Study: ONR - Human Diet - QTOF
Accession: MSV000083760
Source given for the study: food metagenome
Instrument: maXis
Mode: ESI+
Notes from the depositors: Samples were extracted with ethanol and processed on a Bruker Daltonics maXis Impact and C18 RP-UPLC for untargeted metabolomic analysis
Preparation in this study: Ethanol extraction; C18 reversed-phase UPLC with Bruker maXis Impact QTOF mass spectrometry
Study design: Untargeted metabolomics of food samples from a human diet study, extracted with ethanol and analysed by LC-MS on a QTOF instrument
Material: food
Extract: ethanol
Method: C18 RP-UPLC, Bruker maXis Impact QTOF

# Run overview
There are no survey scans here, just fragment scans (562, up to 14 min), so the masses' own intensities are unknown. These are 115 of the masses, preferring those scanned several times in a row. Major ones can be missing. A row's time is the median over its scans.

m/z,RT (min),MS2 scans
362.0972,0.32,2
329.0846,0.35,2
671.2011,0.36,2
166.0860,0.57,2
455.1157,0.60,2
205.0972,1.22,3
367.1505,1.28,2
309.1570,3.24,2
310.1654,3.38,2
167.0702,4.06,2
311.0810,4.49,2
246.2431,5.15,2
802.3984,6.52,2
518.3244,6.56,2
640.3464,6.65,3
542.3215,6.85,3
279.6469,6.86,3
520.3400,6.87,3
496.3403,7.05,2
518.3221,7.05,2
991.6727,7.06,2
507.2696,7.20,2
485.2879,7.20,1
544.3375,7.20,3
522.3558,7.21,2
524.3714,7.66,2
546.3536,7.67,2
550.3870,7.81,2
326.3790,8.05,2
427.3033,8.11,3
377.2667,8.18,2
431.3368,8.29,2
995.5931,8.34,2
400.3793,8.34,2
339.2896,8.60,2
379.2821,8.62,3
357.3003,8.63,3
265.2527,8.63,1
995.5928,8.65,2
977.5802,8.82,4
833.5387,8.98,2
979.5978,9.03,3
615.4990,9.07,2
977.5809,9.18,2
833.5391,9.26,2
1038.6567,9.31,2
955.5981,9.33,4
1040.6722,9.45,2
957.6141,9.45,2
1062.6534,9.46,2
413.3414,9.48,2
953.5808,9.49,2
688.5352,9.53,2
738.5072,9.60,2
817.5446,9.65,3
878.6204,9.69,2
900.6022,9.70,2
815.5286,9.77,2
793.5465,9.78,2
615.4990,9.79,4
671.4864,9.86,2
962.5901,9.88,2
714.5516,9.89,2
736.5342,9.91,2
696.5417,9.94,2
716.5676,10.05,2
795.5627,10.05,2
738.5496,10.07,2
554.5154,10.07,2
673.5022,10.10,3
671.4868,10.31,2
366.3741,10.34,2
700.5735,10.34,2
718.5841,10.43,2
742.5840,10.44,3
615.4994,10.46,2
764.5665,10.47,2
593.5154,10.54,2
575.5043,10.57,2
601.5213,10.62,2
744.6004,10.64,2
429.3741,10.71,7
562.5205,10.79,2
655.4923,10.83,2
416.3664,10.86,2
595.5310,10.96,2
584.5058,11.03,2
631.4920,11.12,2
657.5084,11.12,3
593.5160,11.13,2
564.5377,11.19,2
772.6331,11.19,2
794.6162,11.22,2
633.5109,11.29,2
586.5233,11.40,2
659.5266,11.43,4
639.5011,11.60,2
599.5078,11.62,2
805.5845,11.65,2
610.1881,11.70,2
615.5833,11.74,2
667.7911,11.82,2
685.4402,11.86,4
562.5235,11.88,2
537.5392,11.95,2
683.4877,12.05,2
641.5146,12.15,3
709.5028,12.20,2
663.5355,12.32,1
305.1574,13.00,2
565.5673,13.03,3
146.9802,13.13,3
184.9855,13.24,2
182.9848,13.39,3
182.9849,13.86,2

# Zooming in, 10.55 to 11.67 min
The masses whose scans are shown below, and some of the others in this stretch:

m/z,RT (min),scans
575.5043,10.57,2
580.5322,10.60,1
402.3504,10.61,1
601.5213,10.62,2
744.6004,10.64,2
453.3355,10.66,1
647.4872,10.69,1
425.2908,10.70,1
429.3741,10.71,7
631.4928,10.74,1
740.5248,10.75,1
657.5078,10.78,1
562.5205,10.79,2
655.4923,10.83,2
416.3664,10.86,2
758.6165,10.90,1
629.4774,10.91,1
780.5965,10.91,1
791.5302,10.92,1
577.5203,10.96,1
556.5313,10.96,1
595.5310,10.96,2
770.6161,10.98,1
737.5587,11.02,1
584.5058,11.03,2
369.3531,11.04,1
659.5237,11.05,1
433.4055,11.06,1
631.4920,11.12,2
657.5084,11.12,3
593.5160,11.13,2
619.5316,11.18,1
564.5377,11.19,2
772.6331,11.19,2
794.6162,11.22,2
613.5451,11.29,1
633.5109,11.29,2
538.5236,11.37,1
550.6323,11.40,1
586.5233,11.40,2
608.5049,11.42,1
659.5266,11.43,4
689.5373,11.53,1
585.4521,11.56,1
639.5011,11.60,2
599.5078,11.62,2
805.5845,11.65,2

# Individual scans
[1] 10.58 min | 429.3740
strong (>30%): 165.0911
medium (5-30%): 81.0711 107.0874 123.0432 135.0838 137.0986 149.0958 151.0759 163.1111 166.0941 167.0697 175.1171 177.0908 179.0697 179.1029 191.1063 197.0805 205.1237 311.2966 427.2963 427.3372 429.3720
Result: Composition C29H49O2+; not identified further. A better scan would help confirm this.
Assigned peaks: m/z 429.3720 C29H49O2+ (precursor); m/z 191.1063 C12H15O2+; m/z 177.0908 C11H13O2+; m/z 165.0911 C10H13O2+; m/z 163.1111 C11H15O+; m/z 151.0759 C9H11O2+; m/z 149.0958 C10H13O+; m/z 123.0432 C7H7O2+

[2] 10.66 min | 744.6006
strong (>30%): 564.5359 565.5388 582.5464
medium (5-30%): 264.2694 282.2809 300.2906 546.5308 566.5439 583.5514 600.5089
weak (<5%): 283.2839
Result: Lipid HexCer 36:1;O3 (C42H81NO9, [M+H]+); chains and positions are not fixed.
Assigned peaks: m/z 582.5464 C36H72NO4+; m/z 564.5359 C36H70NO3+; m/z 264.2694 C18H34N+

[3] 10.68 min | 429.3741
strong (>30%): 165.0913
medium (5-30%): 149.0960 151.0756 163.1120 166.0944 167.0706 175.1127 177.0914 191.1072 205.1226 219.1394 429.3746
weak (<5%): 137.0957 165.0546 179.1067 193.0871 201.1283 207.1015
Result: Ion formula probably C29H49O2+.
Assigned peaks: m/z 429.3746 C29H49O2+ (precursor); m/z 205.1226 C13H17O2+; m/z 191.1072 C12H15O2+; m/z 179.1067 C11H15O2+; m/z 177.0914 C11H13O2+; m/z 165.0913 C10H13O2+; m/z 163.1120 C11H15O+; m/z 151.0756 C9H11O2+; m/z 149.0960 C10H13O+; m/z 137.0957 C9H13O+

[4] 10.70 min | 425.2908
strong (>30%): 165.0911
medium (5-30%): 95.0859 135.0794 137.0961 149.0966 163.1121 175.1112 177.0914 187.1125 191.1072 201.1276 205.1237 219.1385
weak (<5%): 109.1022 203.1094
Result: Fragments with one fitting formula: 165.0911 C10H13O2+, 163.1121 C11H15O+, 137.0961 C9H13O+, 95.0859 C7H11+. Formula: undetermined. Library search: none.

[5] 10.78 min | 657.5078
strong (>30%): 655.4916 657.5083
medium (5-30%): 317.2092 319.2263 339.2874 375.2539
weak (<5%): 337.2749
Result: Composition C39H70NaO6+; not identified further.

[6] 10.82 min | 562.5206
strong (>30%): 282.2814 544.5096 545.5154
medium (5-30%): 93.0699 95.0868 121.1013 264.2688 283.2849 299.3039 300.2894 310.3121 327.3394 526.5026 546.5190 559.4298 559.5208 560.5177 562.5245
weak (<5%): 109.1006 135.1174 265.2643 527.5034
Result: Ion formula probably C36H68NO3+. Another ion of the same compound would help confirm this.
Assigned peaks: m/z 562.5245 C36H68NO3+ (precursor); m/z 544.5096 C36H66NO2+; m/z 300.2894 C18H38NO2+; m/z 264.2688 C18H34N+; m/z 135.1174 C10H15+; m/z 121.1013 C9H13+; m/z 109.1006 C8H13+; m/z 93.0699 C7H9+

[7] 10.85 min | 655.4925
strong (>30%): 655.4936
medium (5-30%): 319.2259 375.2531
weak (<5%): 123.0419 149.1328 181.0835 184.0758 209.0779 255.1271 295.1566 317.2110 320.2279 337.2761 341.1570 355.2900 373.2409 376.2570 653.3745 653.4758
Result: C39H68NaO6+; most likely C39H68O6 as [M+Na]+. No structure assigned.
Assigned peaks: m/z 655.4936 C39H68NaO6+ (precursor); m/z 375.2531 C23H35O4+; m/z 319.2259 C20H31O3+; m/z 317.2110 C20H29O3+; m/z 209.0779 C9H14NaO4+; m/z 181.0835 C8H14NaO3+; m/z 149.1328 C11H17+; m/z 123.0419 C5H8NaO2+

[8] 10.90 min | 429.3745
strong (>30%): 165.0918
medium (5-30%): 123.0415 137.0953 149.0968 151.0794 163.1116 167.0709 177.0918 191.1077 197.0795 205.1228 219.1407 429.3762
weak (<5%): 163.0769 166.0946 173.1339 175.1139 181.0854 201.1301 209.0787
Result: Ion formula probably C29H49O2+. A better scan would help confirm this.
Assigned peaks: m/z 429.3762 C29H49O2+ (precursor); m/z 205.1228 C13H17O2+; m/z 177.0918 C11H13O2+; m/z 165.0918 C10H13O2+; m/z 163.1116 C11H15O+; m/z 149.0968 C10H13O+; m/z 137.0953 C9H13O+

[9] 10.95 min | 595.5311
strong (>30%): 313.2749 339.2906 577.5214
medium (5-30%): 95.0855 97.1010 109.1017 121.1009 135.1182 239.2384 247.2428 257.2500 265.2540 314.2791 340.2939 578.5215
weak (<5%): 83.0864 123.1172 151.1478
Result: Composition C37H71O5+; not identified further.

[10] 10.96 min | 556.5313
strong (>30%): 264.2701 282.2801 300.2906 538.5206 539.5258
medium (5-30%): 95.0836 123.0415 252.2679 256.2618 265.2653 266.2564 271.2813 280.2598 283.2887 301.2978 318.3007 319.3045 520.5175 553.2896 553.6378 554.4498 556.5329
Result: Probably Cer 34:0;O3, C34H69NO4, as [M+H]+.

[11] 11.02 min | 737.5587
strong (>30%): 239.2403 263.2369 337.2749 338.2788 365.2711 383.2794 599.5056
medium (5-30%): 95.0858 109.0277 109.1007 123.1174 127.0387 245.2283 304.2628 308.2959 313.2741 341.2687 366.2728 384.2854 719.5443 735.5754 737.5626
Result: Fragments with one fitting formula: 127.0387 C6H7O3+, 109.1007 C8H13+, 95.0858 C7H11+. Formula: undetermined. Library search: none.

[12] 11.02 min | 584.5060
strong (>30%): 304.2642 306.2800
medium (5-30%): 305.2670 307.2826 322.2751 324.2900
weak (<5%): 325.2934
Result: C38H66NO3+; most likely C38H65NO3 as [M+H]+. No structure assigned.
Structure candidates for C38H65NO3 [M+H]+, most likely first: CCC=CCC=CCC=CCCCCCCCC(=O)NCCOC(=O)CCCCCCCC=CCC=CCCCCC (in silico) (11%); other (89%)
Assigned peaks: m/z 324.2900 C20H38NO2+; m/z 306.2800 C20H36NO+; m/z 304.2642 C20H34NO+

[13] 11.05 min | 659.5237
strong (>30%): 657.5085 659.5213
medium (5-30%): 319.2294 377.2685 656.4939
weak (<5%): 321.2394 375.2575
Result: Composition C39H72NaO6+; not identified further. A better scan would help confirm this.

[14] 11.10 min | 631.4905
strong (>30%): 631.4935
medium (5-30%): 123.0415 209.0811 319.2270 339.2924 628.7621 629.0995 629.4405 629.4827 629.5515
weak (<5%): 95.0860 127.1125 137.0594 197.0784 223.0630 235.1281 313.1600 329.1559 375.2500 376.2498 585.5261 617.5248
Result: Composition C37H68NaO6+; not identified further. A better scan would help confirm this.

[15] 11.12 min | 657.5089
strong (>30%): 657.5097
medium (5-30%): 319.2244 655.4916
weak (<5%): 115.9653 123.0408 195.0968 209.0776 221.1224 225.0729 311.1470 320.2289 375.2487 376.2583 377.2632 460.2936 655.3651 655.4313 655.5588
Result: Ion formula probably C39H70NaO6+. A better scan would help confirm this.

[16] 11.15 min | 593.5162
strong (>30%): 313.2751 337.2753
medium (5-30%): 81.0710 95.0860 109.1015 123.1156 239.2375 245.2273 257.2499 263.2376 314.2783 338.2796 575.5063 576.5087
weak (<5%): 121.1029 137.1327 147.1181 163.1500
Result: Fragments with one fitting formula: 109.1015 C8H13+, 95.0860 C7H11+. Formula: undetermined. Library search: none.

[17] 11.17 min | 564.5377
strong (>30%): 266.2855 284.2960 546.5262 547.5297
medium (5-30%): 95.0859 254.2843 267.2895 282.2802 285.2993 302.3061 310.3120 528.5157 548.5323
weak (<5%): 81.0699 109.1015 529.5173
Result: Composition C36H70NO3+; not identified further.

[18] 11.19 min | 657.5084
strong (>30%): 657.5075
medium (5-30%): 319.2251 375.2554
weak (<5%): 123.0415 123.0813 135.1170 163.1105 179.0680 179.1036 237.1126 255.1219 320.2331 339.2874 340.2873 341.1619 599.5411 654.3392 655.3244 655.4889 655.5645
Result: Ion formula probably C39H70NaO6+.
Assigned peaks: m/z 657.5075 C39H70NaO6+ (precursor); m/z 339.2874 C19H40NaO3+; m/z 319.2251 C18H32NaO3+; m/z 255.1219 C13H19O5+; m/z 237.1126 C13H17O4+; m/z 179.1036 C9H16NaO2+; m/z 179.0680 C8H12NaO3+; m/z 135.1170 C10H15+; m/z 123.0813 C8H11O+; m/z 123.0415 C5H8NaO2+

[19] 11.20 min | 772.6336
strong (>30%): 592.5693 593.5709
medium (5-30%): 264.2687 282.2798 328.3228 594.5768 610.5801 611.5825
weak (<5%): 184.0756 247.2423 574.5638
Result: Composition C44H86NO9+; not identified further.

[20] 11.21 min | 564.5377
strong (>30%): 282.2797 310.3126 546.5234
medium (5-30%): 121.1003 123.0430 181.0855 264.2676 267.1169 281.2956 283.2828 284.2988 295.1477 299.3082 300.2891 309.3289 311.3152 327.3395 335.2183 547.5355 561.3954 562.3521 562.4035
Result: C36H70NO3+; most likely C36H69NO3 as [M+H]+. No structure assigned.

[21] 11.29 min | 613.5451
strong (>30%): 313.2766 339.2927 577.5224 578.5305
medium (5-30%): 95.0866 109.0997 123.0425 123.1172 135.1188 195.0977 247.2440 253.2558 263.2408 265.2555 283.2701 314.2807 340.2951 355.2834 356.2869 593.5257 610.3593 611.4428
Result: Mass differences fit 2 H2O to 577.5224. Fragments with one fitting formula: 123.1172 C9H15+. Formula: undetermined. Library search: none.

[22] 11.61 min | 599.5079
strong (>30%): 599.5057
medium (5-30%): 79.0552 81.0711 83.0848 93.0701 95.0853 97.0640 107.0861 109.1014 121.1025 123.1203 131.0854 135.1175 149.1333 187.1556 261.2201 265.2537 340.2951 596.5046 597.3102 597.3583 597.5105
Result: Fragments with one fitting formula: 131.0854 C10H11+, 109.1014 C8H13+, 95.0853 C7H11+, 93.0701 C7H9+. Formula: undetermined. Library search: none.

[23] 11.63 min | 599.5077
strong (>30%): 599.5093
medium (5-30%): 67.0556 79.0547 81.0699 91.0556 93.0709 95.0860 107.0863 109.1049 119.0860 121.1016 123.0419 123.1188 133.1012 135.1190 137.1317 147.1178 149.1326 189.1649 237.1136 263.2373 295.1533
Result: Fragments with one fitting formula: 149.1326 C11H17+, 133.1012 C10H13+, 121.1016 C9H13+, 81.0699 C6H9+, 79.0547 C6H7+. Formula: undetermined. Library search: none.

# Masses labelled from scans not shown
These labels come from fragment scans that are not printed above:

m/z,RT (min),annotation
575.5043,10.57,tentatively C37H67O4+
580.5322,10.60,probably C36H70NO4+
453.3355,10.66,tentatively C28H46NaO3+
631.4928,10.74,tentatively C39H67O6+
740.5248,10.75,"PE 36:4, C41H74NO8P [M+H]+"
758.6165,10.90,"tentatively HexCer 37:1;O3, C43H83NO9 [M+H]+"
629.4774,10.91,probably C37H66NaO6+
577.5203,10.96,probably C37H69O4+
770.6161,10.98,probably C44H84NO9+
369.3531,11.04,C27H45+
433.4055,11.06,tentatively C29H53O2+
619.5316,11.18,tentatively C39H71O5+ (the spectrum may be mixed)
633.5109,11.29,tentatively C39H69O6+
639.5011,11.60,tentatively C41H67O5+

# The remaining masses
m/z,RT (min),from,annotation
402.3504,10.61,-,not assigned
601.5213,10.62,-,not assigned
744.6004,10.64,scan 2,"HexCer 36:1;O3, C42H81NO9 [M+H]+"
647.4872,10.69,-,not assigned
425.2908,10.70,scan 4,not assigned
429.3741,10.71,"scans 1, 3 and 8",probably C29H49O2+
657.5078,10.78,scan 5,probably C39H70NaO6+
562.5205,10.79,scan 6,tentatively C36H68NO3+
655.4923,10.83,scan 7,probably C39H68O6 [M+Na]+
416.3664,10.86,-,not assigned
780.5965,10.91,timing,probably [M+Na]+ of the molecule that gives 758.6165 (tentatively HexCer 37:1;O3)
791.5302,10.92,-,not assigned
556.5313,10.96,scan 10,"likely Cer 34:0;O3, C34H69NO4 [M+H]+"
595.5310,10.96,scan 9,probably C37H71O5+
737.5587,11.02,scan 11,not assigned
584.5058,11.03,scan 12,probably C38H65NO3 [M+H]+
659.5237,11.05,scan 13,probably C39H72NaO6+
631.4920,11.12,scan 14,probably C37H68NaO6+
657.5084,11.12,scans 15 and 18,tentatively C39H70NaO6+
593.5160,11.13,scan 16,not assigned
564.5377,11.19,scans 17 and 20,probably C36H69NO3 [M+H]+
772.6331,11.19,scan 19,probably C44H86NO9+
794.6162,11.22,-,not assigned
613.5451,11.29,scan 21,not assigned
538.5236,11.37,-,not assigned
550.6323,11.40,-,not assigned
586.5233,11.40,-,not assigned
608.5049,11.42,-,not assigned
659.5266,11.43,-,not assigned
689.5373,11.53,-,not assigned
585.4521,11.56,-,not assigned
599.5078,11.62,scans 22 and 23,not assigned
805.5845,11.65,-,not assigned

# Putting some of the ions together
- At 10.90 min, 2 masses probably come from one molecule, tentatively HexCer 37:1;O3 (C43H83NO9): 758.6165 [M+H]+ and 780.5965 [M+Na]+.